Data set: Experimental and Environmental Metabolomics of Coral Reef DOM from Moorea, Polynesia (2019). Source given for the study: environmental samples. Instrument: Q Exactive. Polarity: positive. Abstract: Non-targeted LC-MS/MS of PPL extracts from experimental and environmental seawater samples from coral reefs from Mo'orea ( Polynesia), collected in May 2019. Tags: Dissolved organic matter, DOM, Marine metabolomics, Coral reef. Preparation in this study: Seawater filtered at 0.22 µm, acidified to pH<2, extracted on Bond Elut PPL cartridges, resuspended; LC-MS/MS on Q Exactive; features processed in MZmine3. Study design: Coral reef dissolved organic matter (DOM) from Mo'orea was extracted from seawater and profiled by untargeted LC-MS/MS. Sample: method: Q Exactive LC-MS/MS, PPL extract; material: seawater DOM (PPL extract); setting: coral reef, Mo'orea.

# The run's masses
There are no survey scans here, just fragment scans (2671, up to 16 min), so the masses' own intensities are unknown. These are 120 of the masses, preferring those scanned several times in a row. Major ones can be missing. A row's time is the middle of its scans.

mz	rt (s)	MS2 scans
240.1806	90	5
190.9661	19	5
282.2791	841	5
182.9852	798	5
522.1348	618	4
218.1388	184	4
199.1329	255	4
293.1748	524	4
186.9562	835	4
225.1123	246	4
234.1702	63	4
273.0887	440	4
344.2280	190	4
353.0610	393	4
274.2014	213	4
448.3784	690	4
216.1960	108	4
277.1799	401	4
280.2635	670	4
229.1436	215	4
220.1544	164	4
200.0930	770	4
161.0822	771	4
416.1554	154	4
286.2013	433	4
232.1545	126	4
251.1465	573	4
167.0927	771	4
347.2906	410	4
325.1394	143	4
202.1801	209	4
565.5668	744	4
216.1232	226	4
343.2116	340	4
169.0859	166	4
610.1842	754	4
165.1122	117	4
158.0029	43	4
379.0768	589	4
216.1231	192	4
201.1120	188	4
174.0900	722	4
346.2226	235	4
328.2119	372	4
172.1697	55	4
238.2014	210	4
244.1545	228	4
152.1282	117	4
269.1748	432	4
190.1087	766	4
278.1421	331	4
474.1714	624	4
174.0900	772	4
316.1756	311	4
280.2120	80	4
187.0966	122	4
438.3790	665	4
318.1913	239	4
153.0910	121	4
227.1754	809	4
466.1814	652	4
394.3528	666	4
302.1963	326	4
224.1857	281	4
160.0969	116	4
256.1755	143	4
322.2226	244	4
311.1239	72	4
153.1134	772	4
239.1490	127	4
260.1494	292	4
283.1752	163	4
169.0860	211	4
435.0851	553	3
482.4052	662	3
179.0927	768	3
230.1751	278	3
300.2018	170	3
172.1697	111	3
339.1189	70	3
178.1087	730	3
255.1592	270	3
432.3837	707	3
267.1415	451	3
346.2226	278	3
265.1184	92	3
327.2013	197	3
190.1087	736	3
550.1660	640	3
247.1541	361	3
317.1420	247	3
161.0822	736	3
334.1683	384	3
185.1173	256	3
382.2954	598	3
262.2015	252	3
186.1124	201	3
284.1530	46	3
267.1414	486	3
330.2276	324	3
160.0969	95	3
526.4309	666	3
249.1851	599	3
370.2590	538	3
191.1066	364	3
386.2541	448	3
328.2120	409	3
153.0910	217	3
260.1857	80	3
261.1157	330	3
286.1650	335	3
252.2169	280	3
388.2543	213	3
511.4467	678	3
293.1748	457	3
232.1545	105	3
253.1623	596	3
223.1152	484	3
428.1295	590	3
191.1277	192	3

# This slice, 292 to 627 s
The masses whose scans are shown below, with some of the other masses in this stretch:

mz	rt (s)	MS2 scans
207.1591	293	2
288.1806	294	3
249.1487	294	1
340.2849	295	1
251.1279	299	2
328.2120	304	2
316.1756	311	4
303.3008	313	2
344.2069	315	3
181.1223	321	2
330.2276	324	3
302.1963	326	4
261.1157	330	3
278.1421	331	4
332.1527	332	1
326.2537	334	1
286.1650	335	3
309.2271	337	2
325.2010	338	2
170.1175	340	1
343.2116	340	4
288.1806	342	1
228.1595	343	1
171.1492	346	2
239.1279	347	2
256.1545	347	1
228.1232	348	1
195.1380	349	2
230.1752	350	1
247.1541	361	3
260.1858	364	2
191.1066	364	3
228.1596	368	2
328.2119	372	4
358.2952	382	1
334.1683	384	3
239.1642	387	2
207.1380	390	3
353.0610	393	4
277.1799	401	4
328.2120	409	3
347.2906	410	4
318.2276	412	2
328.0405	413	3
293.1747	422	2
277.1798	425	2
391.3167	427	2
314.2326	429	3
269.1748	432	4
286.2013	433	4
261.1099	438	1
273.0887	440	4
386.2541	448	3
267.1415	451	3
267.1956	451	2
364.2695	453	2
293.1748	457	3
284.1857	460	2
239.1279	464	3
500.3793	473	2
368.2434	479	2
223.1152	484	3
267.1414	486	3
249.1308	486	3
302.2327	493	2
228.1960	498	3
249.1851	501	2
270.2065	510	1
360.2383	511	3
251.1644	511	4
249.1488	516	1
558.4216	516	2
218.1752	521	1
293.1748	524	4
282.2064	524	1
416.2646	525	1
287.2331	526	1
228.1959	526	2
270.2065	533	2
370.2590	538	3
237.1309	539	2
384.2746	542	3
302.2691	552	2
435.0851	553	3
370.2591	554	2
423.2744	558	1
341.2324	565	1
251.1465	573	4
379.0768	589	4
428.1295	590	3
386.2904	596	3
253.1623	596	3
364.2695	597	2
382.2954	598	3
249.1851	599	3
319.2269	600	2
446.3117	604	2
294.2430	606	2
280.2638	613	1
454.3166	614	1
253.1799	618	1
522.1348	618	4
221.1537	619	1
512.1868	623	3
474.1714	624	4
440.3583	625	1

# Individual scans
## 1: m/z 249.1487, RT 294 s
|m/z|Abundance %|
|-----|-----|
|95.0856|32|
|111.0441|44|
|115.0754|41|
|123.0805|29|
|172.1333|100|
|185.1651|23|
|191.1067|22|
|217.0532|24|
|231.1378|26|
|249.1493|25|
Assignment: Ion C15H21O3+, likely [M+H]+ of C15H20O3; structure open. Estimated probability 0.91.
Peak formulas, by exact mass:
95.0856 = C7H11+ loss of C8H10O3
111.0441 = C6H7O2+ loss of C9H14O
115.0754 = C6H11O2+ loss of C9H10O
191.1067 = C12H15O2+ loss of C3H6O
231.1378 = C15H19O2+ loss of H2O
249.1493 = precursor

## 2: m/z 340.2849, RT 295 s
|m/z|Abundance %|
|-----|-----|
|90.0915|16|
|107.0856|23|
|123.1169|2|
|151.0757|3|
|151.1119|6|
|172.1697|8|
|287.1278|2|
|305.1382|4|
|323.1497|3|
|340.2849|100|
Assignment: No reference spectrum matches. Candidate ion formulas, none certain: C20H38NO3+ 0.55. The first would be C20H37NO3 as [M+H]+. If C20H38NO3+: fragment formulas: 172.1697 C10H22NO+, 151.1119 C10H15O+, 151.0757 C9H11O2+, 123.1169 C9H15+, 107.0856 C8H11+, 90.0915 C4H12NO+.

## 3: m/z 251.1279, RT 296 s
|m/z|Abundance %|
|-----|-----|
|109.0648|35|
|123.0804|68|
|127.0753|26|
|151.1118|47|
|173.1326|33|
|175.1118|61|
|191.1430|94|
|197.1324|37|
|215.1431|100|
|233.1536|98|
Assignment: Composition C14H19O4+; not identified further. Estimated probability 1.00.
Peak formulas, by exact mass:
109.0648 = C7H9O+ loss of C7H10O3
127.0753 = C7H11O2+ loss of C7H8O2
151.1118 = C10H15O+ loss of C4H4O3
173.1326 = C13H17+ loss of CH2O4
175.1118 = C12H15O+ loss of C2H4O3

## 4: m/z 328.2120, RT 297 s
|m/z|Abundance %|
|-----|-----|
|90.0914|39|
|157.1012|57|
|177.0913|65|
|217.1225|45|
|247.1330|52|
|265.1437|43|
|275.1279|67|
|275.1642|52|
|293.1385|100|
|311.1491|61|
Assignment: Best ion formula, uncertain: C17H30NO5+. Estimated probability 0.82.
Peak formulas, by exact mass:
157.1012 = C12H13+
177.0913 = C11H13O2+
217.1225 = C14H17O2+
247.1330 = C15H19O3+
265.1437 = C15H21O4+
275.1642 = C17H23O3+ loss of 2 H2O + NH3

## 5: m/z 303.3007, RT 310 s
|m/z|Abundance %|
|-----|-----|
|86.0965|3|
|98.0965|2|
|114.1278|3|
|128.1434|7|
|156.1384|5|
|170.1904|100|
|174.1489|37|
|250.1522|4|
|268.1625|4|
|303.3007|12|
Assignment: Ion C17H39N2O2+, likely [M+H]+ of C17H38N2O2; structure open. Estimated probability 0.94. Likely class: Organonitrogen compounds.
Peak formulas, by exact mass:
128.1434 = C8H18N+ loss of C9H21NO2
156.1384 = C9H18NO+
170.1904 = C11H24N+ loss of C6H15NO2
174.1489 = C9H20NO2+ loss of C8H19N
303.3007 = precursor
Possible structures for C17H38N2O2 [M+H]+ (probability):
CCCCN(CCCC)CC(C)N(CC(C)O)CC(C)O 0.11
CCCCN(CCCC)C(C)CN(CC(C)O)CC(C)O 0.03
CCCCN(CCCC)C(CC)N(CC(C)O)CC(C)O (in silico) 0.03
CCCCN(CCCC)CCCN(CC(C)O)CC(C)O 0.03
something else 0.80

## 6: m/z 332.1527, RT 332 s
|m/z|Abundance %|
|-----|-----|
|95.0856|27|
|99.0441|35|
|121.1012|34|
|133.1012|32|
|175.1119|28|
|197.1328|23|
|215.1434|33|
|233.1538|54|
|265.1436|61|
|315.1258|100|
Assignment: Best ion formula, uncertain: C15H26NO5S+. Estimated probability 0.88.
Peak formulas, by exact mass:
95.0856 = C7H11+
99.0441 = C5H7O2+
175.1119 = C12H15O+
233.1538 = C15H21O2+
265.1436 = C15H21O4+
315.1258 = C15H23O5S+ loss of NH3

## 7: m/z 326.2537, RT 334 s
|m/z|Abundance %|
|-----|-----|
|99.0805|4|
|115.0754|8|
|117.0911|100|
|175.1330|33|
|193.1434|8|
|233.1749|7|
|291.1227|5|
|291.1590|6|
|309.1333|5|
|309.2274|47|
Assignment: [M+NH4]+ of C15H32O6; a weak lead is PPG (5), CC(O)COC(C)COC(C)COC(C)COC(C)CO or something close to it. Estimated probability 0.55. Likely class: Organooxygen compounds.
Peak formulas, by exact mass:
99.0805 = C6H11O+
115.0754 = C6H11O2+
117.0911 = C6H13O2+
175.1330 = C9H19O3+
193.1434 = C9H21O4+ loss of C6H15NO2
233.1749 = C12H25O4+
309.2274 = C15H33O6+ loss of NH3
Possible structures for C15H32O6 [M+NH4]+ (probability):
PPG (5), CC(O)COC(C)COC(C)COC(C)COC(C)CO 0.32
OCCCOCCCOCCCOCCCOCCCO 0.22
CC(O)COCC(C)OCC(C)OCC(C)OCC(C)O (in silico) 0.06
CC(O)COC(C)COCC(C)OCC(C)OCC(C)O 0.04
CC(O)COCC(C)OC(C)COCC(C)OC(C)CO 0.03
something else 0.33

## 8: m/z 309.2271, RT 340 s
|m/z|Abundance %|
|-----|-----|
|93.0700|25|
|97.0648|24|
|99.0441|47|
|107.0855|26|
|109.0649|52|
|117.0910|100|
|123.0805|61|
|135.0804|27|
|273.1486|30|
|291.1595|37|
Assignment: Elutes with scan 7, and the two masses fit one molecule, C15H32O6, as [M+NH4]+ there and [M+H]+ here. So this ion is probably C15H33O6+.
Peak formulas, by exact mass:
93.0700 = C7H9+
97.0648 = C6H9O+
99.0441 = C5H7O2+
107.0855 = C8H11+
109.0649 = C7H9O+
117.0910 = C6H13O2+ loss of C9H20O4
135.0804 = C9H11O+

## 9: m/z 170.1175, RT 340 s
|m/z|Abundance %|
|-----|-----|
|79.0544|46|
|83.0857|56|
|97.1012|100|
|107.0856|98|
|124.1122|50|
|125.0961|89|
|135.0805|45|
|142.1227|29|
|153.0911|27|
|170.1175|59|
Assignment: Composition C9H16NO2+; not identified further. Possibly formed in the source. Estimated probability 1.00.
Peak formulas, by exact mass:
79.0544 = C6H7+ loss of C3H9NO2
83.0857 = C6H11+ loss of C3H5NO2
97.1012 = C7H13+ loss of C2H3NO2
107.0856 = C8H11+ loss of CH5NO2
124.1122 = C8H14N+ loss of CH2O2
125.0961 = C8H13O+ loss of CH3NO
135.0805 = C9H11O+ loss of H2O + NH3
142.1227 = C8H16NO+ loss of CO
153.0911 = C9H13O2+ loss of NH3
170.1175 = precursor

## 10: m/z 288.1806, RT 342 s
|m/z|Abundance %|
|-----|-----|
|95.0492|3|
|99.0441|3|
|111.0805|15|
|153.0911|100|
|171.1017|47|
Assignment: Ion C14H26NO5+, likely [M+NH4]+ of C14H22O5; structure open. Estimated probability 0.96.
Peak formulas, by exact mass:
111.0805 = C7H11O+ loss of C7H15NO4
153.0911 = C9H13O2+ loss of C5H13NO3
171.1017 = C9H15O3+ loss of C5H11NO2

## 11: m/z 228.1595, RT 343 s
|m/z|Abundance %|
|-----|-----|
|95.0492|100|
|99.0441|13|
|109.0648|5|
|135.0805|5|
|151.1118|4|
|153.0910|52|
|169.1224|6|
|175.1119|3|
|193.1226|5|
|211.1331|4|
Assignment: Composition C12H22NO3+; not identified further. Estimated probability 1.00.
Peak formulas, by exact mass:
95.0492 = C6H7O+ loss of C6H15NO2
99.0441 = C5H7O2+ loss of C7H15NO
109.0648 = C7H9O+ loss of C5H13NO2
135.0805 = C9H11O+
151.1118 = C10H15O+ loss of C2H7NO2
153.0910 = C9H13O2+ loss of C3H9NO
169.1224 = C10H17O2+ loss of C2H5NO
193.1226 = C12H17O2+ loss of H2O + NH3
211.1331 = C12H19O3+ loss of NH3

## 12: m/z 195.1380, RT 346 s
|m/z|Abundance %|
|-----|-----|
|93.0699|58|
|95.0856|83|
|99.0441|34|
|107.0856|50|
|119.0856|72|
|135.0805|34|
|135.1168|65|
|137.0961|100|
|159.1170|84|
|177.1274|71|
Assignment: Composition C12H19O2+; not identified further. Estimated probability 1.00.
Peak formulas, by exact mass:
93.0699 = C7H9+ loss of C5H10O2
95.0856 = C7H11+ loss of C5H8O2
99.0441 = C5H7O2+ loss of C7H12
107.0856 = C8H11+ loss of C4H8O2
119.0856 = C9H11+ loss of C3H8O2
135.0805 = C9H11O+ loss of C3H8O
135.1168 = C10H15+ loss of C2H4O2
137.0961 = C9H13O+ loss of C3H6O
159.1170 = C12H15+ loss of 2 H2O
177.1274 = C12H17O+ loss of H2O

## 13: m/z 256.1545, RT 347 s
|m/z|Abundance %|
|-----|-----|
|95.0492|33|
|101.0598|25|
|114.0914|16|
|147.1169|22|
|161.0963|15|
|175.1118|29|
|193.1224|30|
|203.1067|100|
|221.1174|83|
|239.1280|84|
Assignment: Composition C13H22NO4+; not identified further. Estimated probability 1.00.
Peak formulas, by exact mass:
95.0492 = C6H7O+ loss of C7H15NO3
101.0598 = C5H9O2+ loss of C8H13NO2
147.1169 = C11H15+ loss of C2H7NO4
161.0963 = C11H13O+
175.1118 = C12H15O+
193.1224 = C12H17O2+ loss of CH5NO2
203.1067 = C13H15O2+ loss of 2 H2O + NH3
221.1174 = C13H17O3+ loss of H2O + NH3
239.1280 = C13H19O4+ loss of NH3

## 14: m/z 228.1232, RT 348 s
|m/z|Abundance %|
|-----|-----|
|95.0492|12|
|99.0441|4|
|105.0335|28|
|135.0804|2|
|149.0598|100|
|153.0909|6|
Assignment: Composition C11H18NO4+; not identified further. Estimated probability 1.00. Likely class: Benzene and substituted derivatives.
Peak formulas, by exact mass:
95.0492 = C6H7O+ loss of C5H11NO3
99.0441 = C5H7O2+ loss of C6H11NO2
105.0335 = C7H5O+
149.0598 = C9H9O2+
153.0909 = C9H13O2+ loss of C2H5NO2

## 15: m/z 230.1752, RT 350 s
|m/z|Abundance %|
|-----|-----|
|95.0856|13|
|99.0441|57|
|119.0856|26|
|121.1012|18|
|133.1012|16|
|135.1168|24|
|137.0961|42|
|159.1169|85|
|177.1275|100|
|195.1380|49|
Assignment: Ion C12H24NO3+, likely [M+NH4]+ of C12H20O3; structure open. Estimated probability 0.99.
Peak formulas, by exact mass:
95.0856 = C7H11+ loss of C5H13NO3
99.0441 = C5H7O2+ loss of C7H17NO
119.0856 = C9H11+
135.1168 = C10H15+
137.0961 = C9H13O+
159.1169 = C12H15+
177.1275 = C12H17O+ loss of 2 H2O + NH3
195.1380 = C12H19O2+ loss of H2O + NH3

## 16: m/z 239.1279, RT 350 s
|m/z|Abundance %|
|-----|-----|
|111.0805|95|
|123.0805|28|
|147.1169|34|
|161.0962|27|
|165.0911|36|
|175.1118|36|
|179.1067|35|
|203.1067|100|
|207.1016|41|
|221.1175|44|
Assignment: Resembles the [M+H-H2O]+ spectrum of artemisinin (CC1CCC2C(C)C(=O)OC3OC4(C)CCC1C32OO4, m/z 265.1434); the precursor differs by -C2H2. 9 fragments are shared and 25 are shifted. Ion formula C13H19O4+. The formula is firmer than the structure.
Peak formulas, by exact mass:
147.1169 = C11H15+ loss of C2H4O4
161.0962 = C11H13O+ loss of C2H6O3
165.0911 = C10H13O2+ loss of C3H6O2
175.1118 = C12H15O+ loss of CH2O2 + H2O
179.1067 = C11H15O2+ loss of C2H4O2
203.1067 = C13H15O2+ loss of 2 H2O
207.1016 = C12H15O3+ loss of CH4O
221.1175 = C13H17O3+ loss of H2O

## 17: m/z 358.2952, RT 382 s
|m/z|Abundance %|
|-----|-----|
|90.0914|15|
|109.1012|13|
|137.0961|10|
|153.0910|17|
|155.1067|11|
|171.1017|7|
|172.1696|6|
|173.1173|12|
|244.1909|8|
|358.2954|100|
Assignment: Best ion formula, uncertain: C20H40NO4+. Estimated probability 0.52.
Peak formulas, by exact mass:
90.0914 = C4H12NO+
109.1012 = C8H13+
137.0961 = C9H13O+
153.0910 = C9H13O2+
155.1067 = C9H15O2+
171.1017 = C9H15O3+ loss of C11H25NO
172.1696 = C10H22NO+ loss of C10H18O3
173.1173 = C9H17O3+ loss of C11H23NO
244.1909 = C13H26NO3+ loss of C7H14O
358.2954 = precursor

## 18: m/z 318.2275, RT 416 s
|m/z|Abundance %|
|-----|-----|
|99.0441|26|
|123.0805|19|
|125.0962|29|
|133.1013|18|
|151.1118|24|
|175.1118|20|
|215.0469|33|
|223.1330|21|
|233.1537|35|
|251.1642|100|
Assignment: Ion C16H32NO5+, likely [M+NH4]+ of C16H28O5; structure open. Estimated probability 0.89.
Peak formulas, by exact mass:
99.0441 = C5H7O2+
125.0962 = C8H13O+ loss of C8H19NO4
151.1118 = C10H15O+
223.1330 = C13H19O3+
233.1537 = C15H21O2+
251.1642 = C15H23O3+

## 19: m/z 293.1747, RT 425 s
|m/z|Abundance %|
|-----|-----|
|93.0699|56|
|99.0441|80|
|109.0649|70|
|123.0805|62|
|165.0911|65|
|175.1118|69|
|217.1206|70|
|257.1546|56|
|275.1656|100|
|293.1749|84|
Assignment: Composition C17H25O4+; not identified further. Estimated probability 1.00.
Peak formulas, by exact mass:
93.0699 = C7H9+
99.0441 = C5H7O2+ loss of C12H18O2
109.0649 = C7H9O+ loss of C10H16O3
165.0911 = C10H13O2+ loss of C7H12O2
175.1118 = C12H15O+ loss of C5H10O3
257.1546 = C17H21O2+ loss of 2 H2O
293.1749 = precursor

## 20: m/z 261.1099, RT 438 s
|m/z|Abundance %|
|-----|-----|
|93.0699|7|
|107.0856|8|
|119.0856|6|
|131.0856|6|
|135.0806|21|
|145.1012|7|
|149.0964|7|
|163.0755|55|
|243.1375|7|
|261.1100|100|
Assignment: Ion C13H18NaO4+, likely [M+Na]+ of C13H18O4; structure open. Estimated probability 0.92. Likely class: Benzene and substituted derivatives. Another ion of the same compound would help confirm this.
Peak formulas, by exact mass:
93.0699 = C7H9+ loss of C6H9NaO4
107.0856 = C8H11+ loss of C5H7NaO4
119.0856 = C9H11+ loss of C4H7NaO4
131.0856 = C10H11+ loss of C3H7NaO4
135.0806 = C9H11O+ loss of C4H7NaO3
145.1012 = C11H13+ loss of C2H5NaO4
163.0755 = C10H11O2+ loss of C3H7NaO2
261.1100 = precursor

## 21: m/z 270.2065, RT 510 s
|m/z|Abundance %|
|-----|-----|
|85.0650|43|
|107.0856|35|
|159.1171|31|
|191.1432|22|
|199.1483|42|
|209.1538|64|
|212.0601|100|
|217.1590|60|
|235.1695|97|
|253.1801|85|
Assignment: Ion C15H28NO3+, likely [M+NH4]+ of C15H24O3; structure open. Estimated probability 0.98.
Peak formulas, by exact mass:
85.0650 = C5H9O+ loss of C10H19NO2
107.0856 = C8H11+ loss of C7H17NO3
159.1171 = C12H15+
191.1432 = C13H19O+
199.1483 = C15H19+
209.1538 = C13H21O2+ loss of C2H7NO
217.1590 = C15H21O+ loss of 2 H2O + NH3
235.1695 = C15H23O2+ loss of H2O + NH3
253.1801 = C15H25O3+ loss of NH3

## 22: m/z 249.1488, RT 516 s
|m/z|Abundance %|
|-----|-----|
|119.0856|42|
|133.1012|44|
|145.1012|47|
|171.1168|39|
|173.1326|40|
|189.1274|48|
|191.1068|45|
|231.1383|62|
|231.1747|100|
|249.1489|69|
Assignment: Ion C15H21O3+, likely [M+H]+ of C15H20O3; structure open. Estimated probability 0.91. Likely class: Prenol lipids.
Peak formulas, by exact mass:
119.0856 = C9H11+ loss of C6H10O3
145.1012 = C11H13+ loss of C4H8O3
171.1168 = C13H15+ loss of C2H6O3
173.1326 = C13H17+ loss of C2H4O3
189.1274 = C13H17O+ loss of C2H4O2
191.1068 = C12H15O2+ loss of C3H6O
231.1383 = C15H19O2+ loss of H2O
249.1489 = precursor

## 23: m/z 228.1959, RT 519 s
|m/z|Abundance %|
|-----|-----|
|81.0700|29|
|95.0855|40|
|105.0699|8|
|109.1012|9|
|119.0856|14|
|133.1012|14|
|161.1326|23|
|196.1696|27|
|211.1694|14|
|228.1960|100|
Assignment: Composition C13H26NO2+; not identified further. Estimated probability 1.00.
Peak formulas, by exact mass:
81.0700 = C6H9+ loss of C7H17NO2
95.0855 = C7H11+ loss of C6H15NO2
105.0699 = C8H9+
109.1012 = C8H13+ loss of C5H13NO2
119.0856 = C9H11+
161.1326 = C12H17+
196.1696 = C12H22NO+ loss of CH4O
211.1694 = C13H23O2+ loss of NH3
228.1960 = precursor

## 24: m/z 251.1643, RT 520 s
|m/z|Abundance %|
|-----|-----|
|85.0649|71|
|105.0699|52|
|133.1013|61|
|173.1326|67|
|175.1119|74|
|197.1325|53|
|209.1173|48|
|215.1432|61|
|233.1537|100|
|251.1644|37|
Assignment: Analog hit: parthenolide | C=C1C(=O)OC2C1CCC(C)=CCCC1(C)OC21 | [M+H]+ | delta +2.0157 | +H2. 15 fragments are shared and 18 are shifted. So [M+H]+ of C15H22O3. The link is tentative.
Peak formulas, by exact mass:
105.0699 = C8H9+ loss of C7H14O3
173.1326 = C13H17+ loss of C2H6O3
175.1119 = C12H15O+ loss of C3H8O2
197.1325 = C15H17+ loss of 3 H2O
215.1432 = C15H19O+ loss of 2 H2O
233.1537 = C15H21O2+ loss of H2O
251.1644 = precursor

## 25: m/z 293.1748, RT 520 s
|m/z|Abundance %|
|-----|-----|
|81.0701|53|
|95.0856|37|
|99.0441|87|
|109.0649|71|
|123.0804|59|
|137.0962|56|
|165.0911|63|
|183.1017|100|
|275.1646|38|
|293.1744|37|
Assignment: Composition C17H25O4+; not identified further. Estimated probability 0.98.
Peak formulas, by exact mass:
81.0701 = C6H9+
95.0856 = C7H11+ loss of C10H14O4
99.0441 = C5H7O2+ loss of C12H18O2
109.0649 = C7H9O+ loss of C10H16O3
137.0962 = C9H13O+ loss of C8H12O3
165.0911 = C10H13O2+ loss of C7H12O2
183.1017 = C10H15O3+ loss of C7H10O
275.1646 = C17H23O3+ loss of H2O
293.1744 = precursor

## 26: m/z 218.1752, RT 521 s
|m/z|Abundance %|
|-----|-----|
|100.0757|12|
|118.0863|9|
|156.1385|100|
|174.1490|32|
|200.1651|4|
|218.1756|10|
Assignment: Composition C11H24NO3+; not identified further. Estimated probability 1.00.
Peak formulas, by exact mass:
100.0757 = C5H10NO+ loss of C6H14O2
118.0863 = C5H12NO2+ loss of C6H12O
156.1385 = C9H18NO+ loss of C2H6O2
174.1490 = C9H20NO2+ loss of C2H4O
218.1756 = precursor

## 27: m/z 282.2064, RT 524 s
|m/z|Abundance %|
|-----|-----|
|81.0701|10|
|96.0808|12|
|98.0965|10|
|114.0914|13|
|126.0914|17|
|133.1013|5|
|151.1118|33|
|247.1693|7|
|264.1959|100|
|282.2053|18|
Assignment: Composition C16H28NO3+; not identified further. Estimated probability 1.00.
Peak formulas, by exact mass:
81.0701 = C6H9+
96.0808 = C6H10N+ loss of C10H18O3
98.0965 = C6H12N+ loss of C10H16O3
114.0914 = C6H12NO+ loss of C10H16O2
126.0914 = C7H12NO+ loss of C9H16O2
151.1118 = C10H15O+ loss of C6H13NO2
247.1693 = C16H23O2+ loss of H2O + NH3
264.1959 = C16H26NO2+ loss of H2O
282.2053 = precursor

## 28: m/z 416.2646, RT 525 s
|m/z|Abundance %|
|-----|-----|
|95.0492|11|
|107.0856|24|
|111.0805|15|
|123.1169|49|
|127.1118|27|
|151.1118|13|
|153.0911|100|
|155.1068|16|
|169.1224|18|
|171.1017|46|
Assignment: Ion C21H38NO7+, likely [M+NH4]+ of C21H34O7; structure open. Estimated probability 0.93.
Peak formulas, by exact mass:
95.0492 = C6H7O+
107.0856 = C8H11+
111.0805 = C7H11O+
123.1169 = C9H15+
127.1118 = C8H15O+
151.1118 = C10H15O+
153.0911 = C9H13O2+
155.1068 = C9H15O2+
169.1224 = C10H17O2+
171.1017 = C9H15O3+

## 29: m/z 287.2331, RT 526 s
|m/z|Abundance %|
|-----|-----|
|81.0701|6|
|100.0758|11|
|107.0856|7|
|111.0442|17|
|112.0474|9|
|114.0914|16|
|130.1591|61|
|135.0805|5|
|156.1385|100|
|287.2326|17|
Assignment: Ion C15H31N2O3+, likely [M+H]+ of C15H30N2O3; structure open. Estimated probability 0.98.
Peak formulas, by exact mass:
81.0701 = C6H9+
100.0758 = C5H10NO+ loss of C10H21NO2
107.0856 = C8H11+
111.0442 = C6H7O2+
114.0914 = C6H12NO+ loss of C9H19NO2
130.1591 = C8H20N+ loss of C7H11NO3
135.0805 = C9H11O+
156.1385 = C9H18NO+ loss of C6H13NO2
287.2326 = precursor

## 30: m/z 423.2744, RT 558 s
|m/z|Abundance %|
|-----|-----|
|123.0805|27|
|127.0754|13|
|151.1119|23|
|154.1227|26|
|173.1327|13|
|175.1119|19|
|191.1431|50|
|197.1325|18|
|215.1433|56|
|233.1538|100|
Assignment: Ion C24H39O6+, likely [M+H]+ of C24H38O6; structure open. Estimated probability 0.84.
Peak formulas, by exact mass:
127.0754 = C7H11O2+
151.1119 = C10H15O+
173.1327 = C13H17+
175.1119 = C12H15O+
191.1431 = C13H19O+
197.1325 = C15H17+
215.1433 = C15H19O+
233.1538 = C15H21O2+ loss of C9H18O4

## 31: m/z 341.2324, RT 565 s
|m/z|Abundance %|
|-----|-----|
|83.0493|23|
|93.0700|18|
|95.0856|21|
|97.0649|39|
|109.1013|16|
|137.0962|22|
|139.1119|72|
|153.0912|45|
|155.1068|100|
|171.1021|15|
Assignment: Ion C19H33O5+, likely [M+H]+ of C19H32O5; structure open. Estimated probability 0.85.
Peak formulas, by exact mass:
83.0493 = C5H7O+
93.0700 = C7H9+
95.0856 = C7H11+
97.0649 = C6H9O+
109.1013 = C8H13+
137.0962 = C9H13O+
139.1119 = C9H15O+
153.0912 = C9H13O2+ loss of C10H20O3
155.1068 = C9H15O2+ loss of C10H18O3
171.1021 = C9H15O3+ loss of C10H18O2

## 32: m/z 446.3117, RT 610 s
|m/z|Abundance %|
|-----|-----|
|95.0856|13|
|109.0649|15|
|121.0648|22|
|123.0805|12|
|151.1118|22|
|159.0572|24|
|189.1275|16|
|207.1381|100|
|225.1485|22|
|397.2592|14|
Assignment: Ion C23H44NO7+, likely [M+NH4]+ of C23H40O7; structure open. Estimated probability 0.96.
Peak formulas, by exact mass:
95.0856 = C7H11+
109.0649 = C7H9O+
121.0648 = C8H9O+
151.1118 = C10H15O+
189.1275 = C13H17O+
207.1381 = C13H19O2+
225.1485 = C13H21O3+
397.2592 = C22H37O6+

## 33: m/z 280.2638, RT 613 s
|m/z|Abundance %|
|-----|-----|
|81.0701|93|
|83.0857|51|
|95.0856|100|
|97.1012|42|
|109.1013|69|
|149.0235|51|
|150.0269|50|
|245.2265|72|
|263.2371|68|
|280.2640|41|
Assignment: Composition C18H34NO+; not identified further. Estimated probability 0.99.
Peak formulas, by exact mass:
81.0701 = C6H9+ loss of C12H25NO
83.0857 = C6H11+ loss of C12H23NO
95.0856 = C7H11+ loss of C11H23NO
97.1012 = C7H13+ loss of C11H21NO
109.1013 = C8H13+ loss of C10H21NO
245.2265 = C18H29+ loss of H2O + NH3
263.2371 = C18H31O+ loss of NH3
280.2640 = precursor

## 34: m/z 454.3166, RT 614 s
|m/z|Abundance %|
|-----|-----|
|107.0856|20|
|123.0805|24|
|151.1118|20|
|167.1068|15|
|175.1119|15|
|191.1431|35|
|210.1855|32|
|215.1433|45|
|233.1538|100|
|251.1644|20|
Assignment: Composition C25H44NO6+; not identified further. Estimated probability 0.97.
Peak formulas, by exact mass:
107.0856 = C8H11+
151.1118 = C10H15O+
167.1068 = C10H15O2+
175.1119 = C12H15O+
191.1431 = C13H19O+
210.1855 = C13H24NO+
215.1433 = C15H19O+
233.1538 = C15H21O2+
251.1644 = C15H23O3+

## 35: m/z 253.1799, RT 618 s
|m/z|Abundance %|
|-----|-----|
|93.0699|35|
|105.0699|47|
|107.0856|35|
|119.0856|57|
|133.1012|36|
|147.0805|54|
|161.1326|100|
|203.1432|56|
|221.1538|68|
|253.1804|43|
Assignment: Composition C15H25O3+; not identified further. Estimated probability 1.00.
Peak formulas, by exact mass:
93.0699 = C7H9+ loss of C8H16O3
105.0699 = C8H9+ loss of C7H16O3
107.0856 = C8H11+ loss of C7H14O3
119.0856 = C9H11+ loss of C6H14O3
161.1326 = C12H17+ loss of C3H8O3
203.1432 = C14H19O+
221.1538 = C14H21O2+ loss of CH4O
253.1804 = precursor

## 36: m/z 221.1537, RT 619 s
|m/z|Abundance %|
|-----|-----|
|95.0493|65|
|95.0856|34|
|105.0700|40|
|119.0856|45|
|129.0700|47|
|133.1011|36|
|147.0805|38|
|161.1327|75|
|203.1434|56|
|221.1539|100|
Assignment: Composition C14H21O2+; not identified further. Estimated probability 1.00.
Peak formulas, by exact mass:
95.0493 = C6H7O+ loss of C8H14O
95.0856 = C7H11+ loss of C7H10O2
105.0700 = C8H9+ loss of C6H12O2
119.0856 = C9H11+ loss of C5H10O2
147.0805 = C10H11O+ loss of C4H10O
161.1327 = C12H17+ loss of C2H4O2
203.1434 = C14H19O+ loss of H2O
221.1539 = precursor

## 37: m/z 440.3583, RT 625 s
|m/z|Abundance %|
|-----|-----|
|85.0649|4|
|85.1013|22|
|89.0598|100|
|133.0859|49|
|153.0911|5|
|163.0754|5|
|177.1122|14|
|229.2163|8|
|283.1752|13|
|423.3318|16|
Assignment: Ion C22H50NO7+, likely [M+NH4]+ of C22H46O7; structure open. Estimated probability 0.98. Likely class: Organooxygen compounds.
Peak formulas, by exact mass:
85.1013 = C6H13+
89.0598 = C4H9O2+
153.0911 = C9H13O2+
163.0754 = C10H11O2+
177.1122 = C8H17O4+
229.2163 = C14H29O2+
283.1752 = C12H27O7+ loss of C10H23N
423.3318 = C22H47O7+ loss of NH3
Possible structures for C22H46O7 [M+NH4]+ (probability):
CCCCCCCCCCOCCOCCOCCOCCOCCOCCO 0.45
CC(C)CCCCCCCOCCOCCOCCOCCOCCOCCO 0.06
something else 0.49

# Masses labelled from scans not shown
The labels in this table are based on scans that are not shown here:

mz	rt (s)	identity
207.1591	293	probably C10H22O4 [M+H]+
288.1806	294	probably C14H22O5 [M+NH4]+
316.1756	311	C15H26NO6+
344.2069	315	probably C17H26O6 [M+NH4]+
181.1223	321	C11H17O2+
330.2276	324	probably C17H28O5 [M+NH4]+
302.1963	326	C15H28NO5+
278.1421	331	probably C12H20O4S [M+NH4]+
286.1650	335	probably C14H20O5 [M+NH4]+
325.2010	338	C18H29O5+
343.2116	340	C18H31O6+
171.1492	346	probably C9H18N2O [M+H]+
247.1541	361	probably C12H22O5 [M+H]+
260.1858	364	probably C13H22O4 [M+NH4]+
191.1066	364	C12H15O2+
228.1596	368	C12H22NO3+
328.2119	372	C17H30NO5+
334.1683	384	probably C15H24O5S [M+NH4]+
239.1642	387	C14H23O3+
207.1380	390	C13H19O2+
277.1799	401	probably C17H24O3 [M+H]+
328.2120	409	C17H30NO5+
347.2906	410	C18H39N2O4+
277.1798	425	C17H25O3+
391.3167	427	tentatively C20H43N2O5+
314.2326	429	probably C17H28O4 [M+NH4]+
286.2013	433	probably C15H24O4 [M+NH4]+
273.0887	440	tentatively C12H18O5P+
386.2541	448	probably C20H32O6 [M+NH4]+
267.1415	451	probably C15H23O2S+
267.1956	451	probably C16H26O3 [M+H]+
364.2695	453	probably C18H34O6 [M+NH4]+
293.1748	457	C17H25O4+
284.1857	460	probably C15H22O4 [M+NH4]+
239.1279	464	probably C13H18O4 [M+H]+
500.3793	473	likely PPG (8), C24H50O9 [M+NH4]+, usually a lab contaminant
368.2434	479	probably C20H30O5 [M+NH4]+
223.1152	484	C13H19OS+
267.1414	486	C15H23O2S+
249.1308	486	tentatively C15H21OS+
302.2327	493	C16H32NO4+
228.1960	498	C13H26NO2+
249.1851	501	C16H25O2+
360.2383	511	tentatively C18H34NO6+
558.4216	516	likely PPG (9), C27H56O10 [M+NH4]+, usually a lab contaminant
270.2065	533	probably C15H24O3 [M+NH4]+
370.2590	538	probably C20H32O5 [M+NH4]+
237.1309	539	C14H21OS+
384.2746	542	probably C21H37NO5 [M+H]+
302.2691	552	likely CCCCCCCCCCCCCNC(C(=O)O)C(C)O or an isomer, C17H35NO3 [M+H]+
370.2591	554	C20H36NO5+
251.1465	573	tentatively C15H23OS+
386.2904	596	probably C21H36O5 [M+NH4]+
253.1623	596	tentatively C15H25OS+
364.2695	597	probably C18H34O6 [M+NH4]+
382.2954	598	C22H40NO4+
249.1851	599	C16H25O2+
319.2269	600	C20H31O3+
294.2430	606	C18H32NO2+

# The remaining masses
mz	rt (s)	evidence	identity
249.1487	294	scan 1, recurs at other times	probably C15H20O3 [M+H]+ (perhaps background, or a peak's tail)
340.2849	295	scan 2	unassigned
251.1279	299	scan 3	C14H19O4+
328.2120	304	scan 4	tentatively C17H30NO5+
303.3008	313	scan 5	probably C17H38N2O2 [M+H]+
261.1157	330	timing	probably [M+H]+ of the molecule that gives 278.1421 (C12H20O4S)
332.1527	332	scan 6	tentatively C15H26NO5S+
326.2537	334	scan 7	tentatively PPG (5) or an isomer, C15H32O6 [M+NH4]+, usually a lab contaminant
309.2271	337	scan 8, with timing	probably [M+H]+ of the molecule that gives 326.2537 (tentatively PPG (5) or an isomer), usually a lab contaminant
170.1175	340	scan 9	C9H16NO2+
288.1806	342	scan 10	probably C14H22O5 [M+NH4]+
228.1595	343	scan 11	C12H22NO3+
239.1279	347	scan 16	C13H19O4+
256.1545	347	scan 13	C13H22NO4+
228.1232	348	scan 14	C11H18NO4+
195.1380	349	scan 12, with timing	probably [M+H-H2O]+ of the molecule that gives 230.1752 (C12H20O3)
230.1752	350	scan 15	probably C12H20O3 [M+NH4]+
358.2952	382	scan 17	tentatively C20H40NO4+
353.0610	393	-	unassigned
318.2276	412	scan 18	probably C16H28O5 [M+NH4]+
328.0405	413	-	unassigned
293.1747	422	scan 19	C17H25O4+
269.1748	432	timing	probably [M+H]+ of the molecule that gives 286.2013 (C15H24O4)
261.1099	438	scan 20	probably C13H18O4 [M+Na]+
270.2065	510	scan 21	probably C15H24O3 [M+NH4]+
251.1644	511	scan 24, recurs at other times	probably C15H22O3 [M+H]+ (perhaps background, or a peak's tail)
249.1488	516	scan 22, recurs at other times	probably C15H20O3 [M+H]+ (perhaps background, or a peak's tail)
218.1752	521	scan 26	C11H24NO3+
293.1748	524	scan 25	C17H25O4+
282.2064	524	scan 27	C16H28NO3+
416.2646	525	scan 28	probably C21H34O7 [M+NH4]+
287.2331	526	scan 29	probably C15H30N2O3 [M+H]+
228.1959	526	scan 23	C13H26NO2+
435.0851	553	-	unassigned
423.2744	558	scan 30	probably C24H38O6 [M+H]+
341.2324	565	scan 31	probably C19H32O5 [M+H]+
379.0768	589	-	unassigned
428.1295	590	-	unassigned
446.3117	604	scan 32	probably C23H40O7 [M+NH4]+
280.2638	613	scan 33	C18H34NO+
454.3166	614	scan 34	C25H44NO6+
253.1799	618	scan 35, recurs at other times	C15H25O3+ (perhaps background, or a peak's tail)
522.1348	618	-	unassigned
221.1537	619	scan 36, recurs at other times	C14H21O2+ (perhaps background, or a peak's tail)
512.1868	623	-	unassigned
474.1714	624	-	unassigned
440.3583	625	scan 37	probably C22H46O7 [M+NH4]+, in a PEG-type series, so probably a contaminant

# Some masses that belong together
- At 331 s, 2 masses probably come from one molecule, C12H20O4S: 278.1421 [M+NH4]+ and 261.1157 [M+H]+.
- At 334 s, 2 masses probably come from one molecule, tentatively PPG (5) or an isomer (C15H32O6), usually a lab contaminant: 326.2537 [M+NH4]+ and 309.2271 [M+H]+.
- At 350 s, 2 masses probably come from one molecule, C12H20O3: 230.1752 [M+NH4]+ and 195.1380 [M+H-H2O]+.
- At 433 s, 2 masses probably come from one molecule, C15H24O4: 286.2013 [M+NH4]+ and 269.1748 [M+H]+.